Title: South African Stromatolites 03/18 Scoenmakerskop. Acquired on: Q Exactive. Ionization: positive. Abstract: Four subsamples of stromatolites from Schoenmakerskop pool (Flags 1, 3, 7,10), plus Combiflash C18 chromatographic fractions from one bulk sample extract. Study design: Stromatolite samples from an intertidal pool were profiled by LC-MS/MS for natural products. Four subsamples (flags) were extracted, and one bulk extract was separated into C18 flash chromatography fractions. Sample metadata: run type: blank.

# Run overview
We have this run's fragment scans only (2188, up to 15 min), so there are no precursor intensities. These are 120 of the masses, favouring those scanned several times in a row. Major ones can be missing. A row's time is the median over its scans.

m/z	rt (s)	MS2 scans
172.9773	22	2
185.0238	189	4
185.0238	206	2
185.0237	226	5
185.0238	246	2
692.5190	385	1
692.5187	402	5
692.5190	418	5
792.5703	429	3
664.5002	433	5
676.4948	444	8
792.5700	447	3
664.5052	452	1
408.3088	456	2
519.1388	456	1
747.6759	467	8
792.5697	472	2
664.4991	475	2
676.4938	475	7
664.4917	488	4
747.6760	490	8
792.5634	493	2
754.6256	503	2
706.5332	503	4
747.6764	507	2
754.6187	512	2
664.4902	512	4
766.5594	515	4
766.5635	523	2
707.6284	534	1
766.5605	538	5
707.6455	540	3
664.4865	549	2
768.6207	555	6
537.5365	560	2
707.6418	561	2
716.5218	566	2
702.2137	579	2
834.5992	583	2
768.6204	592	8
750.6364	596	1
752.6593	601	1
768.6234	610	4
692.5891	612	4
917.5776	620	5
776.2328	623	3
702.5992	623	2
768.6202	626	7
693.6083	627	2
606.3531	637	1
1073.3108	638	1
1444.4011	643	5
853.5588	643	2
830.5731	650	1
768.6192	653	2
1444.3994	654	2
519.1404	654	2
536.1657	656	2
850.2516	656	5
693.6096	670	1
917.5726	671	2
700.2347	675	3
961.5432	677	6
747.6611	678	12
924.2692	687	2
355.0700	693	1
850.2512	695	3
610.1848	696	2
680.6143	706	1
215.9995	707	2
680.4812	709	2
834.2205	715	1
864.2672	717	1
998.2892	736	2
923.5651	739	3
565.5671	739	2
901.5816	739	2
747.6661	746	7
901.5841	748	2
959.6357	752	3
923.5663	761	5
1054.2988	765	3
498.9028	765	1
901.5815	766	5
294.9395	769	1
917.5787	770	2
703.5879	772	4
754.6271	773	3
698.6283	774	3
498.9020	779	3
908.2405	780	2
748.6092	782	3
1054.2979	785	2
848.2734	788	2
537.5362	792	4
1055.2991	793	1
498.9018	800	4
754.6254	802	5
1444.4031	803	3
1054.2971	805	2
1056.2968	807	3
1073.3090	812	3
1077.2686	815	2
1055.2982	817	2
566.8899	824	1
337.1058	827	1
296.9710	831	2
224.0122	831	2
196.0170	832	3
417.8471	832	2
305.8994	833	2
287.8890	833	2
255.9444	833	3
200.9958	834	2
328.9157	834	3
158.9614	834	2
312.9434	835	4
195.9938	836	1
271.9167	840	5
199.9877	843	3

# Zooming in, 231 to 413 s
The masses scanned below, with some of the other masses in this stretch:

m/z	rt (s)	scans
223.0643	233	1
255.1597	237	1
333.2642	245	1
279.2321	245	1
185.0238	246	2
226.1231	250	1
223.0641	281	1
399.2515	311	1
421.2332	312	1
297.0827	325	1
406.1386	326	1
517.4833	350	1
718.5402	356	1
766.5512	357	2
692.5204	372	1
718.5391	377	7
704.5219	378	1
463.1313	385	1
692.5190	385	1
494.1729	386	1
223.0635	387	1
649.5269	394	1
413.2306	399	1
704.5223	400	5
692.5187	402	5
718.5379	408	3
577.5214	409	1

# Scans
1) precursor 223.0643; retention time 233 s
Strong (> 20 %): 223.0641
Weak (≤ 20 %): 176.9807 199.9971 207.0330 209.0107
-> Ion formula probably C9H19S3+.

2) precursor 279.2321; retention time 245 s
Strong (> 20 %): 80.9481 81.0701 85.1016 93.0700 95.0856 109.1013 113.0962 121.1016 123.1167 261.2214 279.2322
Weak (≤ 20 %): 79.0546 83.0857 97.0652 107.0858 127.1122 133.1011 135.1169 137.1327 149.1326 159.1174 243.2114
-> A weak lead: FA 18:2;O, C18H32O3, [M+H-H2O]+. Estimated probability 0.52.
Annotated peaks: m/z 279.2322 precursor | m/z 261.2214 C18H29O+ | m/z 243.2114 C18H27+ | m/z 149.1326 C11H17+ | m/z 137.1327 C10H17+ | m/z 135.1169 C10H15+ | m/z 133.1011 C10H13+ | m/z 127.1122 C8H15O+ | m/z 123.1167 C9H15+ | m/z 121.1016 C9H13+ | m/z 113.0962 C7H13O+ | m/z 109.1013 C8H13+ | m/z 107.0858 C8H11+ | m/z 97.0652 C6H9O+ | m/z 95.0856 C7H11+ | m/z 93.0700 C7H9+ | m/z 85.1016 C6H13+ | m/z 83.0857 C6H11+ | m/z 81.0701 C6H9+ | m/z 79.0546 C6H7+

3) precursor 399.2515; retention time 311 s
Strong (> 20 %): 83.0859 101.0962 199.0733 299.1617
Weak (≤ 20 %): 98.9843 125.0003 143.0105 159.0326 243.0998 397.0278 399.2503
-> Neutral formula C18H39O7P ([M+H]+); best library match Tri(butoxyethyl)phosphate, SMILES CCCCOCCOP(=O)(OCCOCCCC)OCCOCCCC.
Annotated peaks: m/z 399.2503 precursor | m/z 299.1617 C12H28O6P+ | m/z 243.0998 C8H20O6P+ | m/z 199.0733 C6H16O5P+ | m/z 143.0105 C2H8O5P+ | m/z 125.0003 C2H6O4P+ | m/z 101.0962 C6H13O+ | m/z 98.9843 H4O4P+ | m/z 83.0859 C6H11+

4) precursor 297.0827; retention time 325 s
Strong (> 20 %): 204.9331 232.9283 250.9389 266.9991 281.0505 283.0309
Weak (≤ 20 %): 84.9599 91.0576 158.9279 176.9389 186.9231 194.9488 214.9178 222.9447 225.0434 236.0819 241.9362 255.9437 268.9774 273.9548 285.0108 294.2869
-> Probably not a sample metabolite as such: iron adduct ion, FeC10H25O4S+. Estimated probability 0.56.

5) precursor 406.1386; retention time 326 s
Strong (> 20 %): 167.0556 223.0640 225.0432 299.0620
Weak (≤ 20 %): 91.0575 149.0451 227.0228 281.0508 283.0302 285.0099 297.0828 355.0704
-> Reads as siloxane background ion. Estimated probability 0.95.

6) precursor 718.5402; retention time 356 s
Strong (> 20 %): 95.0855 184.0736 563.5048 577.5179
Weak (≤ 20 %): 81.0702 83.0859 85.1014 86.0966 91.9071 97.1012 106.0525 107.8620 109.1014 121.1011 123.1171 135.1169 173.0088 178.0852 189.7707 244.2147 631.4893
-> The ion is best explained as C39H77NO8P+.
Annotated peaks: m/z 577.5179 C37H69O4+ | m/z 563.5048 C36H67O4+ | m/z 184.0736 C5H15NO4P+ | m/z 178.0852 C10H12NO2+ | m/z 135.1169 C10H15+ | m/z 123.1171 C9H15+ | m/z 121.1011 C9H13+ | m/z 109.1014 C8H13+ | m/z 97.1012 C7H13+ | m/z 95.0855 C7H11+ | m/z 86.0966 C5H12N+ | m/z 85.1014 C6H13+ | m/z 83.0859 C6H11+ | m/z 81.0702 C6H9+

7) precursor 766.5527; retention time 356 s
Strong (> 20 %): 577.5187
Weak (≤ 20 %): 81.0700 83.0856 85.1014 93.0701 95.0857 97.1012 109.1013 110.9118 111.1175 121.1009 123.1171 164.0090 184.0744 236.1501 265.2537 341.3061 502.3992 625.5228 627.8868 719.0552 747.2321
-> Likely formula C40H77O10P ([M+NH4]+, ion C40H81NO10P+). Estimated probability 0.95. Likely class: Glycerophospholipids.
Annotated peaks: m/z 577.5187 C37H69O4+ | m/z 341.3061 C21H41O3+ | m/z 265.2537 C18H33O+ | m/z 236.1501 C10H22NO5+ | m/z 184.0744 C5H15NO4P+ | m/z 123.1171 C9H15+ | m/z 111.1175 C8H15+ | m/z 109.1013 C8H13+ | m/z 97.1012 C7H13+ | m/z 95.0857 C7H11+ | m/z 85.1014 C6H13+ | m/z 83.0856 C6H11+ | m/z 81.0700 C6H9+

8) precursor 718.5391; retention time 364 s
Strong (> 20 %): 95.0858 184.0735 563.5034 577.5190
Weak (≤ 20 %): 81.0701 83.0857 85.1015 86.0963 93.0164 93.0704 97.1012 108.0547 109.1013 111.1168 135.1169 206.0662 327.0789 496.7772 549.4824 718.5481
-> Formula only (level 4): ion C39H77NO8P+; adduct uncertain.
Annotated peaks: m/z 577.5190 C37H69O4+ | m/z 563.5034 C36H67O4+ | m/z 184.0735 C5H15NO4P+ | m/z 135.1169 C10H15+ | m/z 111.1168 C8H15+ | m/z 109.1013 C8H13+ | m/z 97.1012 C7H13+ | m/z 95.0858 C7H11+ | m/z 93.0704 C7H9+ | m/z 86.0963 C5H12N+ | m/z 85.1015 C6H13+ | m/z 83.0857 C6H11+ | m/z 81.0701 C6H9+

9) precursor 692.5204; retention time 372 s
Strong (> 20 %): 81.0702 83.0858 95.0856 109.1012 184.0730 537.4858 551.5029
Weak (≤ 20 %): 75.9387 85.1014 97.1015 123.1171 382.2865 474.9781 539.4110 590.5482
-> Ion formula C37H75NO8P+; adduct and structure open. Estimated probability 0.98. Likely class: Glycerophospholipids.
Annotated peaks: m/z 551.5029 C35H67O4+ | m/z 539.4110 C28H60O7P+ | m/z 537.4858 C34H65O4+ | m/z 184.0730 C5H15NO4P+ | m/z 123.1171 C9H15+ | m/z 109.1012 C8H13+ | m/z 97.1015 C7H13+ | m/z 95.0856 C7H11+ | m/z 85.1014 C6H13+ | m/z 83.0858 C6H11+ | m/z 81.0702 C6H9+

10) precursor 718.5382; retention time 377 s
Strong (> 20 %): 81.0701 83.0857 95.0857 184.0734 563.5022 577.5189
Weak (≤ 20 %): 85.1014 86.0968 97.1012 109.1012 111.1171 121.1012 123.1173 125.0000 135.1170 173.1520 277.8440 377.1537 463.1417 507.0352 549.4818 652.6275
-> Ion formula C39H77NO8P+; adduct and structure open. Estimated probability 1.00.
Annotated peaks: m/z 577.5189 C37H69O4+ | m/z 563.5022 C36H67O4+ | m/z 184.0734 C5H15NO4P+ | m/z 135.1170 C10H15+ | m/z 125.0000 C2H6O4P+ | m/z 123.1173 C9H15+ | m/z 121.1012 C9H13+ | m/z 111.1171 C8H15+ | m/z 109.1012 C8H13+ | m/z 97.1012 C7H13+ | m/z 95.0857 C7H11+ | m/z 86.0968 C5H12N+ | m/z 85.1014 C6H13+ | m/z 83.0857 C6H11+ | m/z 81.0701 C6H9+

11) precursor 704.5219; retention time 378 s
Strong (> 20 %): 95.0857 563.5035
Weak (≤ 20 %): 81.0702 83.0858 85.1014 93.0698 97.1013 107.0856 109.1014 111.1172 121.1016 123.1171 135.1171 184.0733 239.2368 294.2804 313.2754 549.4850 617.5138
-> Ion formula C38H75NO8P+; adduct and structure open. Estimated probability 1.00.
Annotated peaks: m/z 563.5035 C36H67O4+ | m/z 549.4850 C35H65O4+ | m/z 184.0733 C5H15NO4P+ | m/z 135.1171 C10H15+ | m/z 123.1171 C9H15+ | m/z 121.1016 C9H13+ | m/z 109.1014 C8H13+ | m/z 97.1013 C7H13+ | m/z 95.0857 C7H11+ | m/z 85.1014 C6H13+ | m/z 83.0858 C6H11+ | m/z 81.0702 C6H9+

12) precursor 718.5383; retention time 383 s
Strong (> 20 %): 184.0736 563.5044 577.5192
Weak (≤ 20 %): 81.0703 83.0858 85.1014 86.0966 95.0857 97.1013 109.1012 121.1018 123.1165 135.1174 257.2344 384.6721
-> Ion formula C39H77NO8P+; adduct and structure open. Estimated probability 1.00.
Annotated peaks: m/z 577.5192 C37H69O4+ | m/z 563.5044 C36H67O4+ | m/z 184.0736 C5H15NO4P+ | m/z 135.1174 C10H15+ | m/z 123.1165 C9H15+ | m/z 121.1018 C9H13+ | m/z 109.1012 C8H13+ | m/z 97.1013 C7H13+ | m/z 95.0857 C7H11+ | m/z 86.0966 C5H12N+ | m/z 85.1014 C6H13+ | m/z 83.0858 C6H11+ | m/z 81.0703 C6H9+

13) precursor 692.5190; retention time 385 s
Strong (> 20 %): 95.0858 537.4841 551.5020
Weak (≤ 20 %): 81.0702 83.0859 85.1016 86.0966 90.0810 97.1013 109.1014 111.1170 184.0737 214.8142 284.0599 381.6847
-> Ion formula C37H75NO8P+; adduct and structure open. Estimated probability 0.98.
Annotated peaks: m/z 551.5020 C35H67O4+ | m/z 184.0737 C5H15NO4P+ | m/z 111.1170 C8H15+ | m/z 109.1014 C8H13+ | m/z 97.1013 C7H13+ | m/z 95.0858 C7H11+ | m/z 86.0966 C5H12N+ | m/z 85.1016 C6H13+ | m/z 83.0859 C6H11+ | m/z 81.0702 C6H9+

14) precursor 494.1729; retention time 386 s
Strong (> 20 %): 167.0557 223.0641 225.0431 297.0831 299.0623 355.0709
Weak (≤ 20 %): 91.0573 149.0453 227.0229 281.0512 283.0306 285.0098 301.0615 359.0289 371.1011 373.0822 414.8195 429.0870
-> Reads as siloxane background ion. Estimated probability 0.95.

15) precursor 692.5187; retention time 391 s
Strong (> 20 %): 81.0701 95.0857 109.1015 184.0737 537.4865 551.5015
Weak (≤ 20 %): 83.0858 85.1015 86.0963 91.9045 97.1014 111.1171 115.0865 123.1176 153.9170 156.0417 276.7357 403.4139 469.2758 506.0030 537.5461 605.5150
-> Ion formula C37H75NO8P+; adduct and structure open. Estimated probability 0.98. Likely class: Glycerophospholipids.
Annotated peaks: m/z 551.5015 C35H67O4+ | m/z 537.4865 C34H65O4+ | m/z 184.0737 C5H15NO4P+ | m/z 156.0417 C3H11NO4P+ | m/z 123.1176 C9H15+ | m/z 111.1171 C8H15+ | m/z 109.1015 C8H13+ | m/z 97.1014 C7H13+ | m/z 95.0857 C7H11+ | m/z 86.0963 C5H12N+ | m/z 85.1015 C6H13+ | m/z 83.0858 C6H11+ | m/z 81.0701 C6H9+

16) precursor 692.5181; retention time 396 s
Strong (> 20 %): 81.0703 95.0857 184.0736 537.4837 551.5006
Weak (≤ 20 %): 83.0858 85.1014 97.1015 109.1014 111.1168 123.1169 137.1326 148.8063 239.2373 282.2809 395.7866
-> Ion formula C37H75NO8P+; adduct and structure open. Estimated probability 0.98.
Annotated peaks: m/z 551.5006 C35H67O4+ | m/z 282.2809 C18H36NO+ | m/z 239.2373 C16H31O+ | m/z 184.0736 C5H15NO4P+ | m/z 137.1326 C10H17+ | m/z 123.1169 C9H15+ | m/z 111.1168 C8H15+ | m/z 109.1014 C8H13+ | m/z 97.1015 C7H13+ | m/z 95.0857 C7H11+ | m/z 85.1014 C6H13+ | m/z 83.0858 C6H11+ | m/z 81.0703 C6H9+

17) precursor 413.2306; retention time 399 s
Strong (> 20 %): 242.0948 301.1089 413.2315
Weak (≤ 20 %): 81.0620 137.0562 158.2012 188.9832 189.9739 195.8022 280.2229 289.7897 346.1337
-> Likely formula C20H38O5S ([M+Na]+, ion C20H38NaO5S+). Estimated probability 0.71.
Chance of each structure for C20H38O5S [M+Na]+: CCCCC(CC)COC(=O)CS(=O)CC(=O)OCC(CC)CCCC (in silico) 0.11 | none of these 0.89
Annotated peaks: m/z 413.2315 precursor | m/z 301.1089 C12H22NaO5S+ | m/z 188.9832 C4H6NaO5S+

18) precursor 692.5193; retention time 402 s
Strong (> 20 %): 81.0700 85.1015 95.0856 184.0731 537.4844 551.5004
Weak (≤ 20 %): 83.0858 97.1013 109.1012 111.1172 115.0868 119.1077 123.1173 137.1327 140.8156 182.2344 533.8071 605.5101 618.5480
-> Ion formula C37H75NO8P+; adduct and structure open. Estimated probability 0.98.
Annotated peaks: m/z 551.5004 C35H67O4+ | m/z 184.0731 C5H15NO4P+ | m/z 137.1327 C10H17+ | m/z 123.1173 C9H15+ | m/z 119.1077 C6H15O2+ | m/z 111.1172 C8H15+ | m/z 109.1012 C8H13+ | m/z 97.1013 C7H13+ | m/z 95.0856 C7H11+ | m/z 85.1015 C6H13+ | m/z 83.0858 C6H11+ | m/z 81.0700 C6H9+

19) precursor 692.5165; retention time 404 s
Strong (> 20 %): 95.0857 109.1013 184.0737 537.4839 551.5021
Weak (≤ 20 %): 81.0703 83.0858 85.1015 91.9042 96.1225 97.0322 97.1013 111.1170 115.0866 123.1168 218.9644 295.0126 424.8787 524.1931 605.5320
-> Ion formula C37H75NO8P+; adduct and structure open. Estimated probability 0.98. Likely class: Glycerophospholipids.
Annotated peaks: m/z 551.5021 C35H67O4+ | m/z 184.0737 C5H15NO4P+ | m/z 123.1168 C9H15+ | m/z 111.1170 C8H15+ | m/z 109.1013 C8H13+ | m/z 97.1013 C7H13+ | m/z 95.0857 C7H11+ | m/z 85.1015 C6H13+ | m/z 83.0858 C6H11+ | m/z 81.0703 C6H9+

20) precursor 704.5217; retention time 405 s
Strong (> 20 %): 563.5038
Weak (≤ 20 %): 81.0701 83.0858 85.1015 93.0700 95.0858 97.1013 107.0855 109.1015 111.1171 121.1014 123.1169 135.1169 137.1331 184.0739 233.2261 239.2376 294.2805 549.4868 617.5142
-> Ion formula C38H75NO8P+; adduct and structure open. Estimated probability 1.00. Likely class: Glycerophospholipids.
Annotated peaks: m/z 563.5038 C36H67O4+ | m/z 549.4868 C35H65O4+ | m/z 239.2376 C16H31O+ | m/z 184.0739 C5H15NO4P+ | m/z 135.1169 C10H15+ | m/z 121.1014 C9H13+ | m/z 109.1015 C8H13+ | m/z 97.1013 C7H13+ | m/z 95.0858 C7H11+ | m/z 85.1015 C6H13+ | m/z 83.0858 C6H11+ | m/z 81.0701 C6H9+

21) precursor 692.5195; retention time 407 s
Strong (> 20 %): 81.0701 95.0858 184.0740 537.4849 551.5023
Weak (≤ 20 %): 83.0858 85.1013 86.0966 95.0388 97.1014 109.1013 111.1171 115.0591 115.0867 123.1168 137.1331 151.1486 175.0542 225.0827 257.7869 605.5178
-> Ion formula C37H75NO8P+; adduct and structure open. Estimated probability 0.98.
Annotated peaks: m/z 551.5023 C35H67O4+ | m/z 537.4849 C34H65O4+ | m/z 184.0740 C5H15NO4P+ | m/z 151.1486 C11H19+ | m/z 137.1331 C10H17+ | m/z 123.1168 C9H15+ | m/z 111.1171 C8H15+ | m/z 109.1013 C8H13+ | m/z 97.1014 C7H13+ | m/z 95.0858 C7H11+ | m/z 86.0966 C5H12N+ | m/z 85.1013 C6H13+ | m/z 83.0858 C6H11+ | m/z 81.0701 C6H9+

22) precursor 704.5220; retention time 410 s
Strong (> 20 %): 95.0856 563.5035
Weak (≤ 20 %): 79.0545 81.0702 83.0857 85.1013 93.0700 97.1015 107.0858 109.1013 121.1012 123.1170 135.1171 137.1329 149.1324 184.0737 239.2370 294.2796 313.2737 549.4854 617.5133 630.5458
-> Ion formula C38H75NO8P+; adduct and structure open. Estimated probability 1.00.
Annotated peaks: m/z 563.5035 C36H67O4+ | m/z 549.4854 C35H65O4+ | m/z 294.2796 C19H36NO+ | m/z 184.0737 C5H15NO4P+ | m/z 135.1171 C10H15+ | m/z 123.1170 C9H15+ | m/z 121.1012 C9H13+ | m/z 109.1013 C8H13+ | m/z 97.1015 C7H13+ | m/z 95.0856 C7H11+ | m/z 85.1013 C6H13+ | m/z 83.0857 C6H11+ | m/z 81.0702 C6H9+

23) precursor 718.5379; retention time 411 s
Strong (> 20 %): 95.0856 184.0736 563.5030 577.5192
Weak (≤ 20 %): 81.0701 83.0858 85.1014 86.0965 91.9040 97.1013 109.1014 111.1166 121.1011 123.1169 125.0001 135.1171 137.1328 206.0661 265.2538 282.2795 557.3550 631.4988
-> Ion formula C39H77NO8P+; adduct and structure open. Estimated probability 1.00.
Annotated peaks: m/z 577.5192 C37H69O4+ | m/z 563.5030 C36H67O4+ | m/z 265.2538 C18H33O+ | m/z 184.0736 C5H15NO4P+ | m/z 137.1328 C10H17+ | m/z 135.1171 C10H15+ | m/z 123.1169 C9H15+ | m/z 121.1011 C9H13+ | m/z 109.1014 C8H13+ | m/z 97.1013 C7H13+ | m/z 95.0856 C7H11+ | m/z 86.0965 C5H12N+ | m/z 85.1014 C6H13+ | m/z 83.0858 C6H11+ | m/z 81.0701 C6H9+

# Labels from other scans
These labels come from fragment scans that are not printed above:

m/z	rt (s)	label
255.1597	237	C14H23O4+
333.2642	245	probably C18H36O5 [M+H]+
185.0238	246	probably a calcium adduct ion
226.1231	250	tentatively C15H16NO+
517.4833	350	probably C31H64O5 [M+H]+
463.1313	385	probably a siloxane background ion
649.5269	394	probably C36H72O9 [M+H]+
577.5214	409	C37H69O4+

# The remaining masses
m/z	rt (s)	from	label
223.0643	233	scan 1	tentatively C9H19S3+
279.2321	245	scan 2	tentatively FA 18:2;O, C18H32O3 [M+H-H2O]+
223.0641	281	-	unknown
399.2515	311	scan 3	putatively Tri(butoxyethyl)phosphate, C18H39O7P [M+H]+, usually a lab contaminant
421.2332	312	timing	probably [M+Na]+ of the molecule that gives 399.2515 (putatively Tri(butoxyethyl)phosphate), usually a lab contaminant
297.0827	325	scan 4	probably an iron adduct ion
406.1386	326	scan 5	probably a siloxane background ion
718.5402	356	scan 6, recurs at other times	C39H77NO8P+ (perhaps background, or a peak's tail)
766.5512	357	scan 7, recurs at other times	probably C40H77O10P [M+NH4]+ (perhaps background, or a peak's tail)
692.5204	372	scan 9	C37H75NO8P+
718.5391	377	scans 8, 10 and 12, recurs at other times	C39H77NO8P+ (perhaps background, or a peak's tail)
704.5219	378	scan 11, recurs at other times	C38H75NO8P+ (perhaps background, or a peak's tail)
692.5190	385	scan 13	C37H75NO8P+
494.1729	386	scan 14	probably a siloxane background ion
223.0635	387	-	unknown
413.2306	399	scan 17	probably C20H38O5S [M+Na]+
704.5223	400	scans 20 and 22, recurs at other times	C38H75NO8P+ (perhaps background, or a peak's tail)
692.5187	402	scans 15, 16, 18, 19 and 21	C37H75NO8P+
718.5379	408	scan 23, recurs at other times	C39H77NO8P+ (perhaps background, or a peak's tail)

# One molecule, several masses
- At 311 s, 2 masses probably come from one molecule, putatively Tri(butoxyethyl)phosphate (C18H39O7P), usually a lab contaminant: 399.2515 [M+H]+ and 421.2332 [M+Na]+.